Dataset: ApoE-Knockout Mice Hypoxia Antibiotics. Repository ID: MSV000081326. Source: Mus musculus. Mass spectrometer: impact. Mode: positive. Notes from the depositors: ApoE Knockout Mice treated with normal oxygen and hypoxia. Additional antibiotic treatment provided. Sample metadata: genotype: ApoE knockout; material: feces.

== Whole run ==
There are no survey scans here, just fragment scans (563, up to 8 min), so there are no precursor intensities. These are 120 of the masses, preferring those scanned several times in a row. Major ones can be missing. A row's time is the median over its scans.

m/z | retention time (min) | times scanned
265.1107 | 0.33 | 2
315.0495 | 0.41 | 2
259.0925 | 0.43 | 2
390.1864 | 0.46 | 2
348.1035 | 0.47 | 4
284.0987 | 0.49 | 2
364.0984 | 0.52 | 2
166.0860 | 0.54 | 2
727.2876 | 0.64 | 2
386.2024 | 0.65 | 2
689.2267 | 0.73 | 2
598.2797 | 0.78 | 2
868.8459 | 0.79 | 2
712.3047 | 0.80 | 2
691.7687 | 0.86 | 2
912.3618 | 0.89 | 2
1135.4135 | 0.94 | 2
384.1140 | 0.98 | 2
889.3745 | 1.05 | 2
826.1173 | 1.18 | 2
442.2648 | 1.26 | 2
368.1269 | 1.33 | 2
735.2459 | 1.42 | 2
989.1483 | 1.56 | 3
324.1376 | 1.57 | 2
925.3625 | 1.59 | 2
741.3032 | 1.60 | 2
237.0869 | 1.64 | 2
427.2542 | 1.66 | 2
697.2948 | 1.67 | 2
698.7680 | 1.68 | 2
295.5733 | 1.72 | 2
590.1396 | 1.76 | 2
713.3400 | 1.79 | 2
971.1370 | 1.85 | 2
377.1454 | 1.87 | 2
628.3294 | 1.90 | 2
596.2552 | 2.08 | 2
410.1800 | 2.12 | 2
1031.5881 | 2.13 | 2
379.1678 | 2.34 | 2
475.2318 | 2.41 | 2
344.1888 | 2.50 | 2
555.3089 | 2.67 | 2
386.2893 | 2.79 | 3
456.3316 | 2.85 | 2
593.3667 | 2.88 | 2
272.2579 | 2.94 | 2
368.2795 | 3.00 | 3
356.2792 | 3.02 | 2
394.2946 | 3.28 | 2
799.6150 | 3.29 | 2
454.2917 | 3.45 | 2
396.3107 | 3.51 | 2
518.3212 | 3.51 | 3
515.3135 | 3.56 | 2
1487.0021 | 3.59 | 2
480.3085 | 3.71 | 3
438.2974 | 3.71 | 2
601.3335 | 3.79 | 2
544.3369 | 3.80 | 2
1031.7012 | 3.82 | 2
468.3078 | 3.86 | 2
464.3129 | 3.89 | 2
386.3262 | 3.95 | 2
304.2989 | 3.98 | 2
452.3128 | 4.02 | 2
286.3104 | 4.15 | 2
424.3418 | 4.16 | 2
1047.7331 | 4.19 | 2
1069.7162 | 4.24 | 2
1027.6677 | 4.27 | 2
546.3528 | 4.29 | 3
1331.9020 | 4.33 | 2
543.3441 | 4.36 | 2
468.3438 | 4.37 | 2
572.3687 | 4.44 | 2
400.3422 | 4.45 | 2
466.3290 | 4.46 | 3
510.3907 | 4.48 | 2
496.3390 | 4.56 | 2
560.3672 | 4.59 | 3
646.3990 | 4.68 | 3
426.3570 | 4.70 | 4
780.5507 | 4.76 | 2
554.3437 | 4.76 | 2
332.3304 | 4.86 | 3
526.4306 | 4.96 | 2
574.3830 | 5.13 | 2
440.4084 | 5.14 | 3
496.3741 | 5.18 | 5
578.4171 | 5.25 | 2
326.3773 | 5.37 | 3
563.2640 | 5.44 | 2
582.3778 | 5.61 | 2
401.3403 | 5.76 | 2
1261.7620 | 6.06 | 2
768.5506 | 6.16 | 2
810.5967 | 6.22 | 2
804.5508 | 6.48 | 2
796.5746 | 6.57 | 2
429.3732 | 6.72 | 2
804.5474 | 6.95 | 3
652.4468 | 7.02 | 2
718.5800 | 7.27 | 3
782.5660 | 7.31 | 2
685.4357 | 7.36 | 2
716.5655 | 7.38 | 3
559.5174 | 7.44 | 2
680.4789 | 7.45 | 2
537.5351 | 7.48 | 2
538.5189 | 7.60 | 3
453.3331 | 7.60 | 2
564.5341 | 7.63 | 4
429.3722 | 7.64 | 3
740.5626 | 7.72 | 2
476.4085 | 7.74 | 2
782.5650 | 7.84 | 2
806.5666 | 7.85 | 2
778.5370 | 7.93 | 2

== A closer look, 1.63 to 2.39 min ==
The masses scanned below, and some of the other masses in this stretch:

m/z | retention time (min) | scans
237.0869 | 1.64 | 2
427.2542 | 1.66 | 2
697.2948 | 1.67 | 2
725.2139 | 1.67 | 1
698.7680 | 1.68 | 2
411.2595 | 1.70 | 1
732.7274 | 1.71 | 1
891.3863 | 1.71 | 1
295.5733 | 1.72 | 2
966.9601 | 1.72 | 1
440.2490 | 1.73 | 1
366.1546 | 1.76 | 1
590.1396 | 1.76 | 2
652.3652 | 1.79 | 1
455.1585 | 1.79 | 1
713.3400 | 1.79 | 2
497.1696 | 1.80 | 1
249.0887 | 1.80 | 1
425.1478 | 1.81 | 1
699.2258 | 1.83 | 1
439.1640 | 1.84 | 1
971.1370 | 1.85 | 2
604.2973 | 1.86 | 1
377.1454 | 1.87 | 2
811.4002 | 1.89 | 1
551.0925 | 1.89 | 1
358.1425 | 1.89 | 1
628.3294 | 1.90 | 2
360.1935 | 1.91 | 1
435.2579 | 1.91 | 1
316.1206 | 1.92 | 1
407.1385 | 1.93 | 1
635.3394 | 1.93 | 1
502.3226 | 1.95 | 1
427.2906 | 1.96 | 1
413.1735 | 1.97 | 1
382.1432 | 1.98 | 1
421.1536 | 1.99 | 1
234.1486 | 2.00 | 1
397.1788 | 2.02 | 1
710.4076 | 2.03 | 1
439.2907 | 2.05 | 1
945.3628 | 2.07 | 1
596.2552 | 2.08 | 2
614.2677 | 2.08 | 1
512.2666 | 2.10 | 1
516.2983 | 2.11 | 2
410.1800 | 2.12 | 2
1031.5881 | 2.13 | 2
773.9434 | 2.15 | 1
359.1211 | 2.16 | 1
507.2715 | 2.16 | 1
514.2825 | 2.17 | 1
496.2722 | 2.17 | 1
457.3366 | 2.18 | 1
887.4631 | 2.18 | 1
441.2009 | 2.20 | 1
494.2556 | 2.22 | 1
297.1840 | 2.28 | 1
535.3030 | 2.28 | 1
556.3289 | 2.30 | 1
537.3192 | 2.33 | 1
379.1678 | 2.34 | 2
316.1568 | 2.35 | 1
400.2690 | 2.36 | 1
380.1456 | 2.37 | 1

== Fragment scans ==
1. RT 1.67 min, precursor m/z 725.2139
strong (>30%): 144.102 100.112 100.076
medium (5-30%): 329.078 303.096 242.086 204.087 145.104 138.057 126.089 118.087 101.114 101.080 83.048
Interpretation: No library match. No confident formula. Small ions: 118.087 C5H12NO2+, 100.112 C6H14N+.

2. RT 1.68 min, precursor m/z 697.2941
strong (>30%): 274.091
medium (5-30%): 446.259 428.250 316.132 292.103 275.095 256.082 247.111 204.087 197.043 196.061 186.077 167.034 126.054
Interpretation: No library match. No confident formula.

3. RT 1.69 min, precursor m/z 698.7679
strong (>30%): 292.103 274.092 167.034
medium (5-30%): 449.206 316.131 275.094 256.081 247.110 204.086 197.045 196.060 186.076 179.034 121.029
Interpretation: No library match. No confident formula.

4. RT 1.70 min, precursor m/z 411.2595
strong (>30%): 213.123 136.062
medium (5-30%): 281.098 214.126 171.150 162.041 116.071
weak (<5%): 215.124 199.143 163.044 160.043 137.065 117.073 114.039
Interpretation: [M+H]+ of C20H34N4O5; a weak lead is CC(C)C(N)C(=O)NC(C(=O)N1CCCC1C(=O)N1CCCC1C(=O)O)C(C)C or something close to it. (p = 0.62). Class: Polypeptides.
Annotated peaks: 116.071 = C5H10NO2+; 136.062 = C7H8N2O+•; 171.150 = C9H19N2O+; 213.123 = C10H17N2O3+

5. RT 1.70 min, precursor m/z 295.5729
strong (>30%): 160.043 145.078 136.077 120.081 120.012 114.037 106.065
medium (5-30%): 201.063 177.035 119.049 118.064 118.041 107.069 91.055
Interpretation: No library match. No confident formula.

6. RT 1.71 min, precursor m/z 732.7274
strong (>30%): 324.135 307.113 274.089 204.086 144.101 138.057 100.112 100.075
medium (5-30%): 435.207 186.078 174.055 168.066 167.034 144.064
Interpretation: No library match. No confident formula. Small ions: 168.066 C8H10NO3+, 100.112 C6H14N+.

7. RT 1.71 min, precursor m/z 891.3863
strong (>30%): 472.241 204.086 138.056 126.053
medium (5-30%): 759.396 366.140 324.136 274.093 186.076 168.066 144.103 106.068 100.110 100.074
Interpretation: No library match. No confident formula. Small ions: 168.066 C8H10NO3+, 144.103 C7H14NO2+.

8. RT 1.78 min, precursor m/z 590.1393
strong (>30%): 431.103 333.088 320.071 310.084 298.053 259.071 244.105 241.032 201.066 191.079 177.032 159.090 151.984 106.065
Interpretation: C22H32N5O8S3+; most likely C22H31N5O8S3 as [M+H]+. No structure assigned. A better scan would help confirm this. (p = 0.77).
Structure candidates for C22H31N5O8S3 [M+H]+, most likely first: CC1(C)SC(C(NC(=O)C(N)c2ccccc2)C(=O)NC(CSSCC(N)C(=O)O)C(=O)O)NC1C(=O)O (in silico): 15%; not listed: 85%
Annotated peaks: 106.065 = C7H8N+; 151.984 = C3H6NO2S2+; 177.032 = C5H9N2O3S+; 201.066 = C11H9N2O2+

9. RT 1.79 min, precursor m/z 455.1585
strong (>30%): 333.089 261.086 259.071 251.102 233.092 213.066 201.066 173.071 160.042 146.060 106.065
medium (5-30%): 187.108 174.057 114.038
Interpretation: C19H27N4O7S+; most likely C19H26N4O7S as [M+H]+. No structure assigned. (p = 0.82).
Structure candidates for C19H26N4O7S [M+H]+, most likely first: CC1(C)SC(C(NC(=O)C(N)c2ccccc2)C(=O)NC(CO)C(=O)O)NC1C(=O)O (in silico): 15%; not listed: 85%
Annotated peaks: 106.065 = C7H8N+; 114.038 = C5H8NS+; 146.060 = C9H8NO+; 160.042 = C6H10NO2S+; 173.071 = C10H9N2O+; 187.108 = C8H15N2O3+; 201.066 = C11H9N2O2+; 233.092 = C12H13N2O3+; 251.102 = C12H15N2O4+; 333.089 = C16H17N2O4S+

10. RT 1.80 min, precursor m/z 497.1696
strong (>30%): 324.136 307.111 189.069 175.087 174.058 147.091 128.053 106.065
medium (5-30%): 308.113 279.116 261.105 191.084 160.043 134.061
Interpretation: Likely calcium adduct ion: CaC17H35N3O9S+. (p = 0.57)

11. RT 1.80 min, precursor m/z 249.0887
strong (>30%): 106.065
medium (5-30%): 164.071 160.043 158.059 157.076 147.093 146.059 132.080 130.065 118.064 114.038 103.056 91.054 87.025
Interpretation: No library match. Candidate ion formulas, none certain: C12H14ClN4+, score 0.09. Small ions: 157.076 C10H9N2+, 132.080 C9H10N+, 130.065 C9H8N+, 118.064 C8H8N+, 106.065 C7H8N+, 91.054 C7H7+.

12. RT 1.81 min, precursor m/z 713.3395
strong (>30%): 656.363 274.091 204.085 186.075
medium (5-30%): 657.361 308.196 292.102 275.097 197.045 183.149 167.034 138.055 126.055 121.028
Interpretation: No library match. No confident formula. Small ions: 138.055 C7H8NO2+.

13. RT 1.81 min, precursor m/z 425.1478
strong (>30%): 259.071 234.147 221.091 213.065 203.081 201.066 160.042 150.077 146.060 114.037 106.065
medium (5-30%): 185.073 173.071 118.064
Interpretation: C18H25N4O6S+; most likely C18H24N4O6S as [M+H]+. No structure assigned. (p = 0.85).
Structure candidates for C18H24N4O6S [M+H]+, most likely first: CC1(C)SC(C(NC(=O)C(N)c2ccccc2)C(=O)NCC(=O)O)NC1C(=O)O (in silico): 20%; not listed: 80%
Annotated peaks: 106.065 = C7H8N+; 114.037 = C5H8NS+; 118.064 = C8H8N+; 146.060 = C9H8NO+; 150.077 = C5H12NO4+; 160.042 = C6H10NO2S+; 173.071 = C10H9N2O+; 203.081 = C11H11N2O2+; 221.091 = C11H13N2O3+; 234.147 = C12H18N4O+•

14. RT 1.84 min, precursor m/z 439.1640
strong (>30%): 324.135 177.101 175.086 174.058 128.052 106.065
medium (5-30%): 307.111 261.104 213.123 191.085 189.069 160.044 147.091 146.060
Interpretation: C19H27N4O6S+; most likely C19H26N4O6S as [M+H]+. No structure assigned. (p = 0.83). Class: Carboxylic acids and derivatives. A better scan would help confirm this.
Annotated peaks: 106.065 = C7H8N+; 128.052 = C6H10NS+; 146.060 = C9H8NO+; 147.091 = C9H11N2+; 160.044 = C6H10NO2S+; 174.058 = C7H12NO2S+; 175.086 = C10H11N2O+; 177.101 = C10H13N2O+; 213.123 = C10H17N2O3+; 261.104 = C14H17N2OS+; 307.111 = C15H19N2O3S+; 324.135 = C18H18N3O3+

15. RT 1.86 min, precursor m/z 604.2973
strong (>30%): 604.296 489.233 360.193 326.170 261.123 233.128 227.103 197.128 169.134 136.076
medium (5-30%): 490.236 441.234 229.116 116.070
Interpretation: Likely beta-casochemotide-1, CC(C)C(NC(=O)C1CCCN1C(=O)C(N)Cc1ccc(O)cc1)C(=O)NC(CCC(=O)O)C(=O)N1CCCC1C(=O)O or a close isomer (C29H41N5O9, [M+H]+). (p = 0.74). Class: Polypeptides.
Annotated peaks: 116.070 = C5H10NO2+; 136.076 = C8H10NO+; 169.134 = C9H17N2O+; 197.128 = C10H17N2O2+; 227.103 = C10H15N2O4+; 229.116 = C8H15N5O3+•; 233.128 = C13H17N2O2+; 261.123 = C14H17N2O3+; 326.170 = C15H24N3O5+; 360.193 = C19H26N3O4+; 441.234 = C20H33N4O7+; 489.233 = C24H33N4O7+; 604.296 = precursor

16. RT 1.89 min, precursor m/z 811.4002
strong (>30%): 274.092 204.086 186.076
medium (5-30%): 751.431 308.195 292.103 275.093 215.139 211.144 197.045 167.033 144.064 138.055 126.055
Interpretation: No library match. No confident formula. Small ions: 138.055 C7H8NO2+, 126.055 C6H8NO2+.

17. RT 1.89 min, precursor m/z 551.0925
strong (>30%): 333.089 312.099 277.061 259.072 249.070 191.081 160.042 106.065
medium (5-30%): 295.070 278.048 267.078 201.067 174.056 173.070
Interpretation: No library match. No confident formula. Small ions: 106.065 C7H8N+.

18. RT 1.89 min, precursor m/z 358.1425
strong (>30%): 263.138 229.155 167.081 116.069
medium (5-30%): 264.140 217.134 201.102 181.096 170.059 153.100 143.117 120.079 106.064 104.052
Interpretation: Best ion formula, uncertain: C15H24N3O5S+. (p = 0.54).
Structure candidates for C15H23N3O5S [M+H]+, most likely first: Mullinamide B, CSCCC1NC(=O)C2CCCN2C(=O)C(CCC(=O)O)NC1=O: 34%; not listed: 66%
Annotated peaks: 143.117 = C7H15N2O+; 167.081 = C8H11N2O2+; 170.059 = C3H12N3O3S+; 181.096 = C9H13N2O2+; 201.102 = C12H13N2O+; 217.134 = C13H17N2O+; 229.155 = C11H21N2O3+; 263.138 = C14H19N2O3+

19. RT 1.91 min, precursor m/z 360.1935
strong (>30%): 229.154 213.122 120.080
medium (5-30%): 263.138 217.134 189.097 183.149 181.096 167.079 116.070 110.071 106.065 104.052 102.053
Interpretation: C19H26N3O4+; most likely C19H25N3O4 as [M+H]+. No structure assigned. (p = 0.72).
Structure candidates for C19H25N3O4 [M+H]+, most likely first: Phe-Pro-Pro, NC(Cc1ccccc1)C(=O)N1CCCC1C(=O)N1CCCC1C(=O)O: 18%; Pro-Phe-Pro, O=C(NC(Cc1ccccc1)C(=O)N1CCCC1C(=O)O)C1CCCN1: 3%; not listed: 79%
Annotated peaks: 106.065 = C7H8N+; 110.071 = C5H8N3+; 116.070 = C5H10NO2+; 120.080 = C8H10N+; 183.149 = C10H19N2O+; 213.122 = C10H17N2O3+; 217.134 = C13H17N2O+; 229.154 = C11H21N2O3+; 263.138 = C14H19N2O3+

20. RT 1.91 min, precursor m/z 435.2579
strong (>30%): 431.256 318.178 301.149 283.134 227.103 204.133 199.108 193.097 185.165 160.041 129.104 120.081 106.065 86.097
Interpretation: Best ion formula, uncertain: C22H35N4O5+. A better scan would help confirm this. (p = 0.54).
Annotated peaks: 86.097 = C5H12N+; 106.065 = C7H8N+; 120.081 = C8H10N+; 185.165 = C10H21N2O+; 193.097 = C10H13N2O2+; 199.108 = C9H15N2O3+; 227.103 = C10H15N2O4+; 301.149 = C12H21N4O5+

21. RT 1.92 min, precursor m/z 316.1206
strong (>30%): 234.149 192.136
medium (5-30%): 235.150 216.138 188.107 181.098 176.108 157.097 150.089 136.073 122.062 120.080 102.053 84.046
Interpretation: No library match. Candidate ion formulas, none certain: C14H22NO5S+, score 0.13.

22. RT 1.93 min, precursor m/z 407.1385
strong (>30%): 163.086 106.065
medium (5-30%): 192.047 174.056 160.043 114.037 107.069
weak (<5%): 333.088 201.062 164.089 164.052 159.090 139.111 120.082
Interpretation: [M+H]+ of C18H22N4O5S; a weak lead is CNC(=O)NC(C(=O)NC1C(=O)N2C1SC(C)(C)C2C(=O)O)c1ccccc1 or something close to it. (p = 0.52). Class: Peptidomimetics.
Annotated peaks: 106.065 = C7H8N+; 114.037 = C5H8NS+; 160.043 = C6H10NO2S+; 163.086 = C9H11N2O+; 174.056 = C10H8NO2+; 192.047 = C10H10NOS+

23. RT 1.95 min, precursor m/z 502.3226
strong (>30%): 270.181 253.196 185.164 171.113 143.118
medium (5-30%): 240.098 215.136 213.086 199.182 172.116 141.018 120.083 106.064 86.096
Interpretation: Best ion formula, uncertain: C23H44N5O7+. (p = 0.52).
Annotated peaks: 86.096 = C5H12N+; 106.064 = C7H8N+; 141.018 = C6H5O4+; 143.118 = C7H15N2O+; 171.113 = C8H15N2O2+; 185.164 = C10H21N2O+; 213.086 = C9H13N2O4+; 240.098 = C10H14N3O4+; 253.196 = C19H25+; 270.181 = C13H24N3O3+

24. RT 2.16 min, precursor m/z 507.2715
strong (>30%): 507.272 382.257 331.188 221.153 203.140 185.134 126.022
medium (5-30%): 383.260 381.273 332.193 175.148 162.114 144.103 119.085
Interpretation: Best ion formula, uncertain: C23H43N2O8S+. (p = 0.51).
Annotated peaks: 119.085 = C9H11+; 126.022 = C2H8NO3S+; 175.148 = C13H19+; 203.140 = C9H19N2O3+; 221.153 = C14H21O2+; 331.188 = C20H27O4+; 381.273 = C21H37N2O4+; 382.257 = C21H36NO5+; 507.272 = precursor

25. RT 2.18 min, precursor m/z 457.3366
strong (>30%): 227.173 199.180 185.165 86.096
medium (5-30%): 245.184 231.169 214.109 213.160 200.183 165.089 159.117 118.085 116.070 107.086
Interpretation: C23H45N4O5+; most likely C23H44N4O5 as [M+H]+. No structure assigned. (p = 0.74).
Annotated peaks: 86.096 = C5H12N+; 107.086 = C8H11+; 116.070 = C5H10NO2+; 118.085 = C5H12NO2+; 159.117 = C12H15+; 165.089 = C8H11N3O+•; 185.165 = C10H21N2O+; 199.180 = C11H23N2O+; 213.160 = C11H21N2O2+; 214.109 = C13H14N2O+•

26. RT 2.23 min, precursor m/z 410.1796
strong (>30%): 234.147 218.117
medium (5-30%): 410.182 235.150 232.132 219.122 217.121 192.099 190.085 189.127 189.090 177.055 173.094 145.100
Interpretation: Best ion formula, uncertain: C20H28NO8+. A better scan would help confirm this.

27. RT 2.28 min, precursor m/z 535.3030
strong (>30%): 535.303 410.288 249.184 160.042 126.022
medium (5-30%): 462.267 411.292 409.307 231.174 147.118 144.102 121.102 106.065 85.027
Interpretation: C25H47N2O8S+; most likely C25H46N2O8S as [M+H]+. No structure assigned. (p = 0.78).
Structure candidates for C25H46N2O8S [M+H]+, most likely first: C[N+](C)(C)CC(CC(=O)[O-])OC(=O)CCCCCCCC=CCCCCCC(=O)NCCS(=O)(=O)O (in silico): 21%; not listed: 79%
Annotated peaks: 85.027 = C4H5O2+; 106.065 = C7H8N+; 121.102 = C9H13+; 126.022 = C2H8NO3S+; 144.102 = C7H14NO2+; 160.042 = C6H10NO2S+; 231.174 = C16H23O+; 249.184 = C16H25O2+; 409.307 = C23H41N2O4+; 535.303 = precursor

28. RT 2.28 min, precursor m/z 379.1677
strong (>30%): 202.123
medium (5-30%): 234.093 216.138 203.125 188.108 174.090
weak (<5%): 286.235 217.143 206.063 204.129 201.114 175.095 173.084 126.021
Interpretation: C19H27N2O4S+; most likely C19H26N2O4S as [M+H]+. No structure assigned. A better scan would help confirm this. (p = 0.73).
Annotated peaks: 202.123 = C13H16NO+; 216.138 = C14H18NO+

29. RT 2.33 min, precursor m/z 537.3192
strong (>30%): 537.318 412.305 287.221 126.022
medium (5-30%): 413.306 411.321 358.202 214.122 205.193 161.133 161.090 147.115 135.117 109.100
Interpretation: C25H49N2O8S+; most likely C25H48N2O8S as [M+H]+. No structure assigned. (p = 0.87). Class: Fatty Acyls. A better scan would help confirm this.
Structure candidates for C25H48N2O8S [M+H]+, most likely first: C[N+](C)(C)CC(CC(=O)[O-])OC(=O)CCCCCCCCCCCCCCC(=O)NCCS(=O)(=O)O (in silico): 18%; not listed: 82%
Annotated peaks: 109.100 = C8H13+; 126.022 = C2H8NO3S+; 135.117 = C10H15+; 161.133 = C12H17+; 214.122 = C14H16NO+; 287.221 = C16H31O4+; 411.321 = C23H43N2O4+; 412.305 = C23H42NO5+; 537.318 = precursor

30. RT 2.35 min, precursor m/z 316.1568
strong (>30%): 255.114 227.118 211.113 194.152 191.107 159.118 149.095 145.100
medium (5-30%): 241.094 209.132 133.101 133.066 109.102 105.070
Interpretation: Best ion formula, uncertain: C15H26NO4S+. A better scan would help confirm this.

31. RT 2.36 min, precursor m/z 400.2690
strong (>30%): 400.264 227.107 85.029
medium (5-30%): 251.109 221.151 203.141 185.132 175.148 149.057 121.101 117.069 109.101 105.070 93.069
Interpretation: Best ion formula, uncertain: C21H38NO6+. A better scan would help confirm this.

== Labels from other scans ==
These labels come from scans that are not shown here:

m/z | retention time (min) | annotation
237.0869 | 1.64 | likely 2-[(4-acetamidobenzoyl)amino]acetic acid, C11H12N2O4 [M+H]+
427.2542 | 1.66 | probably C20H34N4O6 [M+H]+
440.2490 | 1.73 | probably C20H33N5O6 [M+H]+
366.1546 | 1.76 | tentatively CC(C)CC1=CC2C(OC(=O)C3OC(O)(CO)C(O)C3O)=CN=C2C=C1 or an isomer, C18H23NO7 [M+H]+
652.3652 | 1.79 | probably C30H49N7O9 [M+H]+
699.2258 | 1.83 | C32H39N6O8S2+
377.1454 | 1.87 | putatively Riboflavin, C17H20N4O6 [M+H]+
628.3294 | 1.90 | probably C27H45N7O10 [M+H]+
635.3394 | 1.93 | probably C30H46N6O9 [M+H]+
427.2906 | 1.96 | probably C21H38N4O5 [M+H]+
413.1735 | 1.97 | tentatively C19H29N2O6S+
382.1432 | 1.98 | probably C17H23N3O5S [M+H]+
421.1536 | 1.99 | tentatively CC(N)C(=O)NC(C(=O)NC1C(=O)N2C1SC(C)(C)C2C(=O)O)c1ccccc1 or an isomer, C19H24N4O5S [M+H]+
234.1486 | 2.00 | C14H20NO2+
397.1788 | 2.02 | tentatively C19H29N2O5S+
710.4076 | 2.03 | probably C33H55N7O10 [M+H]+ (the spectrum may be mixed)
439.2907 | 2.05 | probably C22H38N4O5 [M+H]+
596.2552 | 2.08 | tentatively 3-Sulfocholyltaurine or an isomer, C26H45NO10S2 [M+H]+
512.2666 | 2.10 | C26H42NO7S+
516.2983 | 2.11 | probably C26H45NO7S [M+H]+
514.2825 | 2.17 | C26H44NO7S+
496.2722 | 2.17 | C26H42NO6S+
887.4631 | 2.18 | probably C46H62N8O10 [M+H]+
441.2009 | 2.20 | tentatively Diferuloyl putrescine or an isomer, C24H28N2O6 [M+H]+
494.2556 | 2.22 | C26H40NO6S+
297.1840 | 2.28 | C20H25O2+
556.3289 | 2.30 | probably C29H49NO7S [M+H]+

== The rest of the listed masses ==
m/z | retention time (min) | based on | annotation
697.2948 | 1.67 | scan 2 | no label
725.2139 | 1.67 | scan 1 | no label
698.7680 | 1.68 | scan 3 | no label
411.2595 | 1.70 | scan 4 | tentatively CC(C)C(N)C(=O)NC(C(=O)N1CCCC1C(=O)N1CCCC1C(=O)O)C(C)C or an isomer, C20H34N4O5 [M+H]+
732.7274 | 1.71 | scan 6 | no label
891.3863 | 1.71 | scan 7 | no label
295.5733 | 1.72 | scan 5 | no label
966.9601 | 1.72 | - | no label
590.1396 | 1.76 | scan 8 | probably C22H31N5O8S3 [M+H]+
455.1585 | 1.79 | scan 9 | probably C19H26N4O7S [M+H]+
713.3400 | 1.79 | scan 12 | no label
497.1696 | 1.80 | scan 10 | probably a calcium adduct ion
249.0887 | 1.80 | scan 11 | no label
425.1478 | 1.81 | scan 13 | probably C18H24N4O6S [M+H]+
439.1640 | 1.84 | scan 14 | probably C19H26N4O6S [M+H]+
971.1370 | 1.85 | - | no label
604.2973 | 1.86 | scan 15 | likely beta-casochemotide-1 or an isomer, C29H41N5O9 [M+H]+
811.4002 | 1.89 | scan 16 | no label
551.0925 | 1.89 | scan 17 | no label
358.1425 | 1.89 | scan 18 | tentatively C15H24N3O5S+
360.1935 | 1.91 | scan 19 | probably C19H25N3O4 [M+H]+
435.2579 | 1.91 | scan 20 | tentatively C22H35N4O5+
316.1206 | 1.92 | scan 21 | no label
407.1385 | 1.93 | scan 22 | tentatively CNC(=O)NC(C(=O)NC1C(=O)N2C1SC(C)(C)C2C(=O)O)c1ccccc1 or an isomer, C18H22N4O5S [M+H]+
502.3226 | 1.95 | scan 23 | tentatively C23H44N5O7+
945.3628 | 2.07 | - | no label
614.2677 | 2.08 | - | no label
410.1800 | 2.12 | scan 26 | tentatively C20H28NO8+
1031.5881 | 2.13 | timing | probably [2M+H]+ of the molecule that gives 516.2983 (C26H45NO7S)
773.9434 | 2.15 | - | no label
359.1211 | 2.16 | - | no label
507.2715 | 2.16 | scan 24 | tentatively C23H43N2O8S+
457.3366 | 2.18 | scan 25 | probably C23H44N4O5 [M+H]+
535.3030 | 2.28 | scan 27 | probably C25H46N2O8S [M+H]+
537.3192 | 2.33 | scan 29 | probably C25H48N2O8S [M+H]+
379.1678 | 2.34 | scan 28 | probably C19H26N2O4S [M+H]+
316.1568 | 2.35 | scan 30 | tentatively C15H26NO4S+
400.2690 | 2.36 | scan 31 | tentatively C21H38NO6+
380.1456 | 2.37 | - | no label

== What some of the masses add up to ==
- At 2.11 min, 2 masses probably come from one molecule, C26H45NO7S: 516.2983 [M+H]+ and 1031.5881 [2M+H]+.